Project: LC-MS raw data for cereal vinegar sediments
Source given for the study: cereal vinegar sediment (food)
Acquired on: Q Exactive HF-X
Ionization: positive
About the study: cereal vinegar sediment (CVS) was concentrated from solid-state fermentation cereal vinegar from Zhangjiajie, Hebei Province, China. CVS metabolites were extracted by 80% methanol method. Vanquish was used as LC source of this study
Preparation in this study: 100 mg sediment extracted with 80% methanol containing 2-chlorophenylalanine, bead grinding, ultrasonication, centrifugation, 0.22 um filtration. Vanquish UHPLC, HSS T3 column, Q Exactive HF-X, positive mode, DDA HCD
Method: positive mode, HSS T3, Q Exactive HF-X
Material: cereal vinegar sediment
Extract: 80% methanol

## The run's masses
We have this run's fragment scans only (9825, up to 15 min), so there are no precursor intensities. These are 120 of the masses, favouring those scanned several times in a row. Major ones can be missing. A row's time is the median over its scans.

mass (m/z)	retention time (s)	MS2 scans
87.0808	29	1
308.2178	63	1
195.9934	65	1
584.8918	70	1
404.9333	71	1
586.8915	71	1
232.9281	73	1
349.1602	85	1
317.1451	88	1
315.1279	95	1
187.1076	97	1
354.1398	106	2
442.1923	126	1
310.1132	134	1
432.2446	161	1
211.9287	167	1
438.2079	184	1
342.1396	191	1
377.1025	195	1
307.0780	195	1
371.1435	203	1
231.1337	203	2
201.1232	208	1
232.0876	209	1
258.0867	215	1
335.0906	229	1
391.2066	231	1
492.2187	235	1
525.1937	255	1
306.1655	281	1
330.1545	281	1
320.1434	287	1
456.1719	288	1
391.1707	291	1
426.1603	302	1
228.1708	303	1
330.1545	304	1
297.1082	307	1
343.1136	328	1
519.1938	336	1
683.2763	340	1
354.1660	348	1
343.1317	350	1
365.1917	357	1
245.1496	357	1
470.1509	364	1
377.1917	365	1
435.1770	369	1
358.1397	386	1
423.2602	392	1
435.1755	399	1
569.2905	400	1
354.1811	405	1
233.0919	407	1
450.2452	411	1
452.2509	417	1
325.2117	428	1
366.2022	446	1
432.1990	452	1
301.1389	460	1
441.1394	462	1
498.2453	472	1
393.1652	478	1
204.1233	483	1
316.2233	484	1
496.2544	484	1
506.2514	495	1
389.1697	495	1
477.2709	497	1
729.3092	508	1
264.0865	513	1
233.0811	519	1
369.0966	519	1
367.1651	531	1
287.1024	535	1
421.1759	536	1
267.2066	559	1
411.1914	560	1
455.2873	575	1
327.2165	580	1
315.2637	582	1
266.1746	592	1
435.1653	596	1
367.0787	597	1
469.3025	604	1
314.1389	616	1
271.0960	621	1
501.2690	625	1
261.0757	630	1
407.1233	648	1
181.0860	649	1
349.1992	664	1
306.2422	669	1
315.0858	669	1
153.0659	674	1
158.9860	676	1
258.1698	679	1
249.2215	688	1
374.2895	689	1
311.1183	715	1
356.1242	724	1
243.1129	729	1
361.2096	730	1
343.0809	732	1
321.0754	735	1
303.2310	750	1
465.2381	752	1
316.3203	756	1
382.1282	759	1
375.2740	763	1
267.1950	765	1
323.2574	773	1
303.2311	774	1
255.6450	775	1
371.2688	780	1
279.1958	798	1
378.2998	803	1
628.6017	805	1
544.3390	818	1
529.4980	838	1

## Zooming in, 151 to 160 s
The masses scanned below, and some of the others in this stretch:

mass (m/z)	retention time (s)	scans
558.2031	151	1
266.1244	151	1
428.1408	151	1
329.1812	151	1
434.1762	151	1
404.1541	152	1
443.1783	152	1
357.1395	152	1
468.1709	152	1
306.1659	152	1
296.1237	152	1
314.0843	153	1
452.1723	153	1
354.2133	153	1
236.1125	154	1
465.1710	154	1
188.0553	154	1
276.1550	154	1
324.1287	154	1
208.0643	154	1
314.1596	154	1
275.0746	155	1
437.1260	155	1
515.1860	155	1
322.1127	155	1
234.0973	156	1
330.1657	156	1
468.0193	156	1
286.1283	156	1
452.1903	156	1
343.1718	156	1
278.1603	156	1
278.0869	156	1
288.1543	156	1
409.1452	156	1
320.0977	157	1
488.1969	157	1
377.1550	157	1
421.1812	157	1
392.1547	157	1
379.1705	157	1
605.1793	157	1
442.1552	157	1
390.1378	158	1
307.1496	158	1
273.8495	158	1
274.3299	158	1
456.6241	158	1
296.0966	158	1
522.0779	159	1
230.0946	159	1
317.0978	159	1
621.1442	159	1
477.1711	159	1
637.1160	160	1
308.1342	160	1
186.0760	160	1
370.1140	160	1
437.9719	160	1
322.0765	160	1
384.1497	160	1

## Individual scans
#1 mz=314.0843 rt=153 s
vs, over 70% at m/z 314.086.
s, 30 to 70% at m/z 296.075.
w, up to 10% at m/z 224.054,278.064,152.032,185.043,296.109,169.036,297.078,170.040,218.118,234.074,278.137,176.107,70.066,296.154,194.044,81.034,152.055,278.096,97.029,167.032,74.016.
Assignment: [M+Na]+ of C11H17NO8; a weak lead is N-Fructosyl pyroglutamate, O=C(O)C1CCC(=O)N1CC1(O)OC(CO)C(O)C1O or something close to it. Confidence 0.54.
Peaks:
152.032 C5H7NNaO3+
224.054 C8H11NNaO5+
296.075 C11H15NNaO7+
314.086 C11H17NNaO8+ (precursor)
Chance of each structure for C11H17NO8 [M+Na]+:
N-Fructosyl pyroglutamate, O=C(O)C1CCC(=O)N1CC1(O)OC(CO)C(O)C1O (0.18)
O=C(O)C1CCC(=O)N1CC1(O)OCC(O)C(O)C1O (0.09)
not listed (0.73)

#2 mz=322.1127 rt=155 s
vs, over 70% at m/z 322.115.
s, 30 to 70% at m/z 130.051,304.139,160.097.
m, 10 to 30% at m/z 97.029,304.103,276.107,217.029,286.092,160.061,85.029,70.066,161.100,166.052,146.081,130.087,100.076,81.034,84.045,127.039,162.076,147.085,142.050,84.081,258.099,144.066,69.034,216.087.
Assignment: Best ion formula, uncertain: C12H20NO9+. Confidence 0.81.
Peaks:
69.034 C4H5O+
70.066 C4H8N+
81.034 C5H5O+
84.045 C4H6NO+
84.081 C5H10N+
85.029 C4H5O2+
97.029 C5H5O2+
100.076 C5H10NO+
127.039 C6H7O3+
130.051 C5H8NO3+
130.087 C6H12NO2+
142.050 C6H8NO3+
144.066 C6H10NO3+
146.081 C6H12NO3+
160.061 C6H10NO4+
160.097 C7H14NO3+
162.076 C6H12NO4+
216.087 C9H14NO5+
258.099 C11H16NO6+
286.092 C12H16NO7+
304.103 C12H18NO8+
322.115 C12H20NO9+ (precursor)

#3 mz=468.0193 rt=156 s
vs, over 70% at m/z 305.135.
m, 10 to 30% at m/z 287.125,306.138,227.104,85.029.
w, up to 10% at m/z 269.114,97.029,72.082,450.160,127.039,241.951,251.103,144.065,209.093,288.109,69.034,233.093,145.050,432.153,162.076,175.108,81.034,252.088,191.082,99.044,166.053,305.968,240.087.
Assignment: Small ions: 127.039 C6H7O3+, 97.029 C5H5O2+, 85.029 C4H5O2+. Formula: undetermined. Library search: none.

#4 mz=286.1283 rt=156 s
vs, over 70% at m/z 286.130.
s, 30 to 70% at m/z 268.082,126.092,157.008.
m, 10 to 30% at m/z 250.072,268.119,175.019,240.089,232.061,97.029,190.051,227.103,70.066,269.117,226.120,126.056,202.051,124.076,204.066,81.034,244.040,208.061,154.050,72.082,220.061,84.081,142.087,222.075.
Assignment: Precursor loses H2O to 268.119, C6H10O5 to 124.076. Small ions: 154.050 C7H8NO3+, 142.087 C7H12NO2+, 126.092 C7H12NO+, 126.056 C6H8NO2+, 124.076 C7H10NO+, 97.029 C5H5O2+, 84.081 C5H10N+, 81.034 C5H5O+, 72.082 C4H10N+, 70.066 C4H8N+. Often a marker: 84.081 (lysine or pipecolate immonium), 70.066 (proline immonium); isomers are possible. Formula: undetermined. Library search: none.

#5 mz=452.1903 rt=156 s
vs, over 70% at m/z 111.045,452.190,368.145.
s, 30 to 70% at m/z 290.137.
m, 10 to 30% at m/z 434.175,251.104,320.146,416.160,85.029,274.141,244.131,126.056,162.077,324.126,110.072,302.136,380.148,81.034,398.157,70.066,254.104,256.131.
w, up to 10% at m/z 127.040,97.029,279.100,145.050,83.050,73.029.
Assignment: Small ions: 145.050 C6H9O4+, 127.040 C6H7O3+, 126.056 C6H8NO2+, 111.045 C6H7O2+, 110.072 C5H8N3+, 97.029 C5H5O2+, 85.029 C4H5O2+, 83.050 C5H7O+, 81.034 C5H5O+, 73.029 C3H5O2+, 70.066 C4H8N+. Formula: undetermined. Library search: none.

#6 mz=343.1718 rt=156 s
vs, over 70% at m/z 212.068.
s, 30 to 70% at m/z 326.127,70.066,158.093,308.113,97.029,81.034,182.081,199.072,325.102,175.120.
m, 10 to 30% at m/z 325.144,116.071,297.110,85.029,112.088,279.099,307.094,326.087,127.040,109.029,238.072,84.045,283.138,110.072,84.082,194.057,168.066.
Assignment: Small ions: 158.093 C6H12N3O2+, 127.040 C6H7O3+, 116.071 C5H10NO2+, 112.088 C5H10N3+, 110.072 C5H8N3+, 109.029 C6H5O2+, 97.029 C5H5O2+, 85.029 C4H5O2+, 84.082 C5H10N+, 84.045 C4H6NO+, 81.034 C5H5O+, 70.066 C4H8N+. Often a marker: 84.045 (glutamate or glutamine fragment), 70.066 (proline immonium); isomers are possible. Formula: undetermined. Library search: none.

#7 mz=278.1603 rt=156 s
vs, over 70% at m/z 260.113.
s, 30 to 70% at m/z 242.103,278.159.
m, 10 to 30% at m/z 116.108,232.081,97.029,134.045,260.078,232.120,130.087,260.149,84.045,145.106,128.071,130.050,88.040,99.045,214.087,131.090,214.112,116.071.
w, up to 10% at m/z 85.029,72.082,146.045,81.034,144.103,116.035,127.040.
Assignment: Precursor loses C2H6O to 232.120, C6H10O5 to 116.108. Small ions: 144.103 C7H14NO2+, 130.087 C6H12NO2+, 130.050 C5H8NO3+, 128.071 C6H10NO2+, 116.108 C6H14NO+, 116.071 C5H10NO2+, 116.035 C4H6NO3+, 99.045 C5H7O2+, 88.040 C3H6NO2+, 85.029 C4H5O2+, 84.045 C4H6NO+, 72.082 C4H10N+. Formula: undetermined. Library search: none.

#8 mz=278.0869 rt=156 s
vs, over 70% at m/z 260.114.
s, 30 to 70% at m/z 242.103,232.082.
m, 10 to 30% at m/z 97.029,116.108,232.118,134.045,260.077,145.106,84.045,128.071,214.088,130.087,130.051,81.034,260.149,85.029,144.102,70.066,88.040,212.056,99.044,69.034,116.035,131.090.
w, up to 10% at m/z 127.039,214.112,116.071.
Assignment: Best ion formula, uncertain: C10H16NO8+. Confidence 0.83.
Peaks:
69.034 C4H5O+
70.066 C4H8N+
81.034 C5H5O+
84.045 C4H6NO+
85.029 C4H5O2+
88.040 C3H6NO2+
97.029 C5H5O2+
99.044 C5H7O2+
116.035 C4H6NO3+
116.071 C5H10NO2+
116.108 C6H14NO+
127.039 C6H7O3+
128.071 C6H10NO2+
130.051 C5H8NO3+
130.087 C6H12NO2+
134.045 C4H8NO4+
144.102 C7H14NO2+
212.056 C9H10NO5+
232.082 C9H14NO6+
260.077 C10H14NO7+

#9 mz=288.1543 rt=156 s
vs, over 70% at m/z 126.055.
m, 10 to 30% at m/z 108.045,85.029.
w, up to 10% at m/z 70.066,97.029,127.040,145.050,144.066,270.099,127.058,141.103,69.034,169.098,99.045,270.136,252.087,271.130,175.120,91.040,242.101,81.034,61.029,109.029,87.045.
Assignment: C12H22N3O5+; most likely C12H21N3O5 as [M+H]+. No structure assigned. Confidence 0.85.
Peaks:
70.066 C4H8N+
85.029 C4H5O2+
97.029 C5H5O2+
108.045 C6H6NO+
126.055 C6H8NO2+
127.040 C6H7O3+

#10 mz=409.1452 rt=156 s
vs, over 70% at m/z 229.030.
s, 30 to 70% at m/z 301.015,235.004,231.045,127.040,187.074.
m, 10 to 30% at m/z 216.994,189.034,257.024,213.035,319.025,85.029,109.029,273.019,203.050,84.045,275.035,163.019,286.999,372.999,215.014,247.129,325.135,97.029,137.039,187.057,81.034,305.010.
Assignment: Small ions: 127.040 C6H7O3+, 109.029 C6H5O2+, 97.029 C5H5O2+, 85.029 C4H5O2+, 84.045 C4H6NO+, 81.034 C5H5O+. Often a marker: 84.045 (glutamate or glutamine fragment); isomers are possible. Formula: undetermined. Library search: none.

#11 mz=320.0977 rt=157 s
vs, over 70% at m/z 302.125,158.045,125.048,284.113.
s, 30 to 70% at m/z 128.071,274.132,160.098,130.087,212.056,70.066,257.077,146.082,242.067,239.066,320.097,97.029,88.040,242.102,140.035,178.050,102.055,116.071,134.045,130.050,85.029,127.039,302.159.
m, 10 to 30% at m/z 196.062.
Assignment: C12H18NO9+; most likely C12H17NO9 as [M+H]+. No structure assigned. Confidence 0.82.
Peaks:
70.066 C4H8N+
85.029 C4H5O2+
88.040 C3H6NO2+
97.029 C5H5O2+
102.055 C4H8NO2+
116.071 C5H10NO2+
125.048 C6H7NO2+•
127.039 C6H7O3+
128.071 C6H10NO2+
130.050 C5H8NO3+
130.087 C6H12NO2+
134.045 C4H8NO4+
140.035 C6H6NO3+
146.082 C6H12NO3+
158.045 C6H8NO4+
160.098 C7H14NO3+
178.050 C9H8NO3+
196.062 C9H10NO4+
212.056 C9H10NO5+
242.067 C10H12NO6+
320.097 C12H18NO9+ (precursor)

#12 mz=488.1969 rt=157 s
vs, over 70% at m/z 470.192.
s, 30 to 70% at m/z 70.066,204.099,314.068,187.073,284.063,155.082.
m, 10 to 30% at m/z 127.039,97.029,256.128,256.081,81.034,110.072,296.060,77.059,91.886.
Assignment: Small ions: 155.082 C7H11N2O2+, 127.039 C6H7O3+, 110.072 C5H8N3+, 97.029 C5H5O2+, 81.034 C5H5O+, 77.059 C3H9O2+, 70.066 C4H8N+. Often a marker: 110.072 (histidine immonium), 70.066 (proline immonium); isomers are possible. Formula: undetermined. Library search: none.

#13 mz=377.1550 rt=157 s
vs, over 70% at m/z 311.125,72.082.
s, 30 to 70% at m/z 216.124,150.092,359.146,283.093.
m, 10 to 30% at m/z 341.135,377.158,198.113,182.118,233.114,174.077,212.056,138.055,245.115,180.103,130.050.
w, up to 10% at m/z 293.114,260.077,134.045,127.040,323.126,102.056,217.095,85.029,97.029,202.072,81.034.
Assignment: C15H25N2O9+; most likely C15H24N2O9 as [M+H]+. No structure assigned. Confidence 0.71.
Peaks:
72.082 C4H10N+
81.034 C5H5O+
85.029 C4H5O2+
97.029 C5H5O2+
102.056 C4H8NO2+
127.040 C6H7O3+
130.050 C5H8NO3+
134.045 C4H8NO4+
138.055 C7H8NO2+
150.092 C9H12NO+
174.077 C7H12NO4+
180.103 C10H14NO2+
182.118 C10H16NO2+
198.113 C10H16NO3+
202.072 C8H12NO5+
212.056 C9H10NO5+
216.124 C10H18NO4+
233.114 C9H17N2O5+
260.077 C10H14NO7+
283.093 C12H15N2O6+
293.114 C14H17N2O5+
311.125 C14H19N2O6+
323.126 C15H19N2O6+
341.135 C15H21N2O7+
359.146 C15H23N2O8+
377.158 C15H25N2O9+ (precursor)

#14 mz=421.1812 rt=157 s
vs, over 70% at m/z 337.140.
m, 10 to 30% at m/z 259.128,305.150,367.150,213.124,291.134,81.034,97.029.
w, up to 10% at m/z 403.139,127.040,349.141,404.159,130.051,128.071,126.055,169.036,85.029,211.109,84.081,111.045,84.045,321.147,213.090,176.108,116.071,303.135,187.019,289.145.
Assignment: C17H29N2O10+; most likely C17H28N2O10 as [M+H]+. No structure assigned. Confidence 0.81.
Peaks:
81.034 C5H5O+
84.045 C4H6NO+
84.081 C5H10N+
85.029 C4H5O2+
97.029 C5H5O2+
111.045 C6H7O2+
116.071 C5H10NO2+
126.055 C6H8NO2+
127.040 C6H7O3+
128.071 C6H10NO2+
130.051 C5H8NO3+
176.108 C11H14NO+
211.109 C10H15N2O3+
213.124 C10H17N2O3+
303.135 C16H19N2O4+
305.150 C16H21N2O4+
321.147 C16H21N2O5+
349.141 C17H21N2O6+
367.150 C17H23N2O7+
404.159 C17H26NO10+

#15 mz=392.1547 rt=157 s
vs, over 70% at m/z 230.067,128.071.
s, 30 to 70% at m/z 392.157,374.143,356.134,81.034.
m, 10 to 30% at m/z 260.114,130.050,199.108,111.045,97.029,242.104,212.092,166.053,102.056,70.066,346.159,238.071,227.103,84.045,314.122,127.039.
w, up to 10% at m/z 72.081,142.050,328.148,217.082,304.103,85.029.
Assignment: Best ion formula, uncertain: C16H26NO10+. This ion alone may not settle the call. Confidence 0.55.
Peaks:
70.066 C4H8N+
72.081 C4H10N+
81.034 C5H5O+
84.045 C4H6NO+
85.029 C4H5O2+
97.029 C5H5O2+
102.056 C4H8NO2+
111.045 C6H7O2+
127.039 C6H7O3+
128.071 C6H10NO2+
130.050 C5H8NO3+
142.050 C6H8NO3+
212.092 C10H14NO4+
230.067 C9H12NO6+
242.104 C11H16NO5+
260.114 C11H18NO6+
304.103 C12H18NO8+
356.134 C16H22NO8+
392.157 C16H26NO10+ (precursor)

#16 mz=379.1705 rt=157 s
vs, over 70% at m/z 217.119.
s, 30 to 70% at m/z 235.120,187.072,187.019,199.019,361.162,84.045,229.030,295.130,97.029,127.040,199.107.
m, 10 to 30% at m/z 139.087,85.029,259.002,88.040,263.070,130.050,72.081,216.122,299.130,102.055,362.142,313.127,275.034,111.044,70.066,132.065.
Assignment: Best ion formula, uncertain: C15H27N2O9+. Confidence 0.57.
Peaks:
70.066 C4H8N+
72.081 C4H10N+
84.045 C4H6NO+
85.029 C4H5O2+
88.040 C3H6NO2+
97.029 C5H5O2+
102.055 C4H8NO2+
111.044 C6H7O2+
127.040 C6H7O3+
130.050 C5H8NO3+
132.065 C5H10NO3+
139.087 C7H11N2O+
187.072 C7H11N2O4+
217.119 C9H17N2O4+
295.130 C14H19N2O5+
313.127 C10H21N2O9+
361.162 C15H25N2O8+

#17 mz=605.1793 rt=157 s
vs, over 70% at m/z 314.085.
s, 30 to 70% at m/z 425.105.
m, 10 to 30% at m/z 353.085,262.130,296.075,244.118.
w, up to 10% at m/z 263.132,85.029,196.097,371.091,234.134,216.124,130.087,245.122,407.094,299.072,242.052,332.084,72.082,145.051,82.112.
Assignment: Appears at about the same time as scan 1, and together they fit one molecule, C11H17NO8, as [M+Na]+ there and [2M+Na]+ here. [2M+Na]+ of C11H17NO8; a weak lead is N-Fructosyl pyroglutamate, O=C(O)C1CCC(=O)N1CC1(O)OC(CO)C(O)C1O or something close to it. This ion alone may not settle the call. Confidence 0.50.
Peaks:
85.029 C4H5O2+
130.087 C6H12NO2+
196.097 C10H14NO3+
216.124 C10H18NO4+
234.134 C10H20NO5+
244.118 C11H18NO5+
262.130 C11H20NO6+
296.075 C11H15NNaO7+
314.085 C11H17NNaO8+
371.091 C9H20N2NaO12+
407.094 C14H19N2O12+
425.105 C14H21N2O13+

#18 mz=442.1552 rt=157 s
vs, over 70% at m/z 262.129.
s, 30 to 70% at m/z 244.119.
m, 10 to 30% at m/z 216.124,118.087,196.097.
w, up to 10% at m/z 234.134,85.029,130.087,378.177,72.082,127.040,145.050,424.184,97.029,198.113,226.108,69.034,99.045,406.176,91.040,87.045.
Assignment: Precursor ion composition C16H28NO13+; no structure assigned.
Peaks:
85.029 C4H5O2+
127.040 C6H7O3+
145.050 C6H9O4+
196.097 C10H14NO3+
216.124 C10H18NO4+
234.134 C10H20NO5+
244.119 C11H18NO5+
262.129 C11H20NO6+

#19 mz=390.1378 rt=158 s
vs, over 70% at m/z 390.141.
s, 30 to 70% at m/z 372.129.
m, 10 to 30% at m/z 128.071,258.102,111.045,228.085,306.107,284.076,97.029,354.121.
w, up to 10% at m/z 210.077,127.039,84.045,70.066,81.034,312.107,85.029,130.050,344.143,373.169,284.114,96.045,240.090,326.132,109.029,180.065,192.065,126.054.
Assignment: Precursor loses H2O to 372.129, C6H10O5 to 228.085, C6H12O6 to 210.077. Small ions: 128.071 C6H10NO2+, 127.039 C6H7O3+, 111.045 C6H7O2+, 97.029 C5H5O2+, 96.045 C5H6NO+, 85.029 C4H5O2+, 84.045 C4H6NO+, 81.034 C5H5O+, 70.066 C4H8N+. Often a marker: 84.045 (glutamate or glutamine fragment), 70.066 (proline immonium); isomers are possible. Formula: undetermined. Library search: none.

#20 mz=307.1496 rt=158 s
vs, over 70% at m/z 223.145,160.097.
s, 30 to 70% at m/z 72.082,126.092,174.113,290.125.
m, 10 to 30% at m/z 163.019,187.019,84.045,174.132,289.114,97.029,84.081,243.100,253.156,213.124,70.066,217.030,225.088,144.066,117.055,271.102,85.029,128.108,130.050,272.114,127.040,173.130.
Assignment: Best ion formula, uncertain: C12H23N2O7+. Confidence 0.72.
Peaks:
70.066 C4H8N+
72.082 C4H10N+
84.045 C4H6NO+
84.081 C5H10N+
85.029 C4H5O2+
97.029 C5H5O2+
117.055 C5H9O3+
126.092 C7H12NO+
127.040 C6H7O3+
128.108 C7H14NO+
130.050 C5H8NO3+
144.066 C6H10NO3+
160.097 C7H14NO3+
173.130 C8H17N2O2+
174.113 C8H16NO3+
213.124 C10H17N2O3+
225.088 C10H13N2O4+
243.100 C10H15N2O5+
272.114 C12H18NO6+
290.125 C12H20NO7+

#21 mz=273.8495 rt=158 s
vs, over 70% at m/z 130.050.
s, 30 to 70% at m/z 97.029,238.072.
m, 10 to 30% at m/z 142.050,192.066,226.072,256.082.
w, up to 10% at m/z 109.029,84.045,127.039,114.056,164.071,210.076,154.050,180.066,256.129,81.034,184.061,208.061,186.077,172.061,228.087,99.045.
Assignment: Formula: undetermined. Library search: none.

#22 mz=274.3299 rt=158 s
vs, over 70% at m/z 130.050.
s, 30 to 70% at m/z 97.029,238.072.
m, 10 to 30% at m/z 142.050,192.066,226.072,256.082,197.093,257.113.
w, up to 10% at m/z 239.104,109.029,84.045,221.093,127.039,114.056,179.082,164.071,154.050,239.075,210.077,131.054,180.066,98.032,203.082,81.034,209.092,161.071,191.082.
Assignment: Formula: undetermined. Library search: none.

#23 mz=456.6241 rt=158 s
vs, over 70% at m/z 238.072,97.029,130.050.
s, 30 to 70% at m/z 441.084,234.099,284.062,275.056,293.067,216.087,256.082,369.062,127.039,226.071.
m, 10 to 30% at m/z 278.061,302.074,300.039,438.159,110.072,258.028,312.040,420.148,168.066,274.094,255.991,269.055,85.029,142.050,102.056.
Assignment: Small ions: 142.050 C6H8NO3+, 130.050 C5H8NO3+, 127.039 C6H7O3+, 110.072 C5H8N3+, 102.056 C4H8NO2+, 97.029 C5H5O2+, 85.029 C4H5O2+. Often a marker: 110.072 (histidine immonium); isomers are possible. Formula: undetermined. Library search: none.

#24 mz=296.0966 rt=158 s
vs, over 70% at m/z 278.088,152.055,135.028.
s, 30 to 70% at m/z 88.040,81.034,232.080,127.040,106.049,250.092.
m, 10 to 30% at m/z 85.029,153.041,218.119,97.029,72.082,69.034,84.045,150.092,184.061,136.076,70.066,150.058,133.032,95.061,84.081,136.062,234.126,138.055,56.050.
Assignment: Best ion formula, uncertain: C10H18NO9+. This ion alone may not settle the call. Confidence 0.63.
Peaks:
56.050 C3H6N+
69.034 C4H5O+
70.066 C4H8N+
72.082 C4H10N+
81.034 C5H5O+
84.045 C4H6NO+
84.081 C5H10N+
85.029 C4H5O2+
88.040 C3H6NO2+
97.029 C5H5O2+
127.040 C6H7O3+
136.076 C8H10NO+
138.055 C7H8NO2+
150.092 C9H12NO+
184.061 C8H10NO4+
250.092 C9H16NO7+
278.088 C10H16NO8+

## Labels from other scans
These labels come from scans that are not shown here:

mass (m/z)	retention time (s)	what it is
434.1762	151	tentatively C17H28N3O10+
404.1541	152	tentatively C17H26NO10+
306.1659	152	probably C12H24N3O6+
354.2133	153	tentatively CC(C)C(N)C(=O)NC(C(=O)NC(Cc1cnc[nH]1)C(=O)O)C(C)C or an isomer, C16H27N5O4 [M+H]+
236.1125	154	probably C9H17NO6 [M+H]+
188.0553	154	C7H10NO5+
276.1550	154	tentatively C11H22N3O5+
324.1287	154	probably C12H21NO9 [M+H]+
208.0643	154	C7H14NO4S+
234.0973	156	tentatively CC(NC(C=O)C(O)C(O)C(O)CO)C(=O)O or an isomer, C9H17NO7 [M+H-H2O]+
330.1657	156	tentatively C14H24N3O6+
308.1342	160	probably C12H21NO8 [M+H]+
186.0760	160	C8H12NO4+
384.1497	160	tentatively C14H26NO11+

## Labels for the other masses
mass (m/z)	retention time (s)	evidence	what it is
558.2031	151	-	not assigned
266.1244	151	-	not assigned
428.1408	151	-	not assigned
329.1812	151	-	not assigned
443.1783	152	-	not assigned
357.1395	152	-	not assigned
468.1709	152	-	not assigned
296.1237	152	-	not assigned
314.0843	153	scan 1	tentatively N-Fructosyl pyroglutamate or an isomer, C11H17NO8 [M+Na]+
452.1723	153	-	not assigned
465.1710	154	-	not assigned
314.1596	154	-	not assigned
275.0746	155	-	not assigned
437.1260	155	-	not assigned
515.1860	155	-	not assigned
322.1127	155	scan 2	tentatively C12H20NO9+
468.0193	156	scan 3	not assigned
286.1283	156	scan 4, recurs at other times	not assigned (perhaps background, or a peak's tail)
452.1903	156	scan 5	not assigned
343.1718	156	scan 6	not assigned
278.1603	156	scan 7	not assigned
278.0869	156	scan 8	tentatively C10H16NO8+
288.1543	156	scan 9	probably C12H21N3O5 [M+H]+
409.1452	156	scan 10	not assigned
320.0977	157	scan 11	probably C12H17NO9 [M+H]+
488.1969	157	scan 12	not assigned
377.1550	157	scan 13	probably C15H24N2O9 [M+H]+
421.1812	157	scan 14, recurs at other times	probably C17H28N2O10 [M+H]+ (perhaps background, or a peak's tail)
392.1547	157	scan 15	tentatively C16H26NO10+
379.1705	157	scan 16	tentatively C15H27N2O9+
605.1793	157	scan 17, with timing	probably [2M+Na]+ of the molecule that gives 314.0843 (tentatively N-Fructosyl pyroglutamate or an isomer)
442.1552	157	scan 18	C16H28NO13+
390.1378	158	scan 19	not assigned
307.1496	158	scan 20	tentatively C12H23N2O7+
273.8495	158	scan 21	not assigned
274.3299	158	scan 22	not assigned
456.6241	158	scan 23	not assigned
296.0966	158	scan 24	tentatively C10H18NO9+
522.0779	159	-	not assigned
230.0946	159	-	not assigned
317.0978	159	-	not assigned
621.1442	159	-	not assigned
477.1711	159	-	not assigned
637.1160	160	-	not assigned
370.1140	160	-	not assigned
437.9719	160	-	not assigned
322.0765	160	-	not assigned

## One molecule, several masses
- At 153 s, 2 masses probably come from one molecule, tentatively N-Fructosyl pyroglutamate or an isomer (C11H17NO8): 314.0843 [M+Na]+ and 605.1793 [2M+Na]+.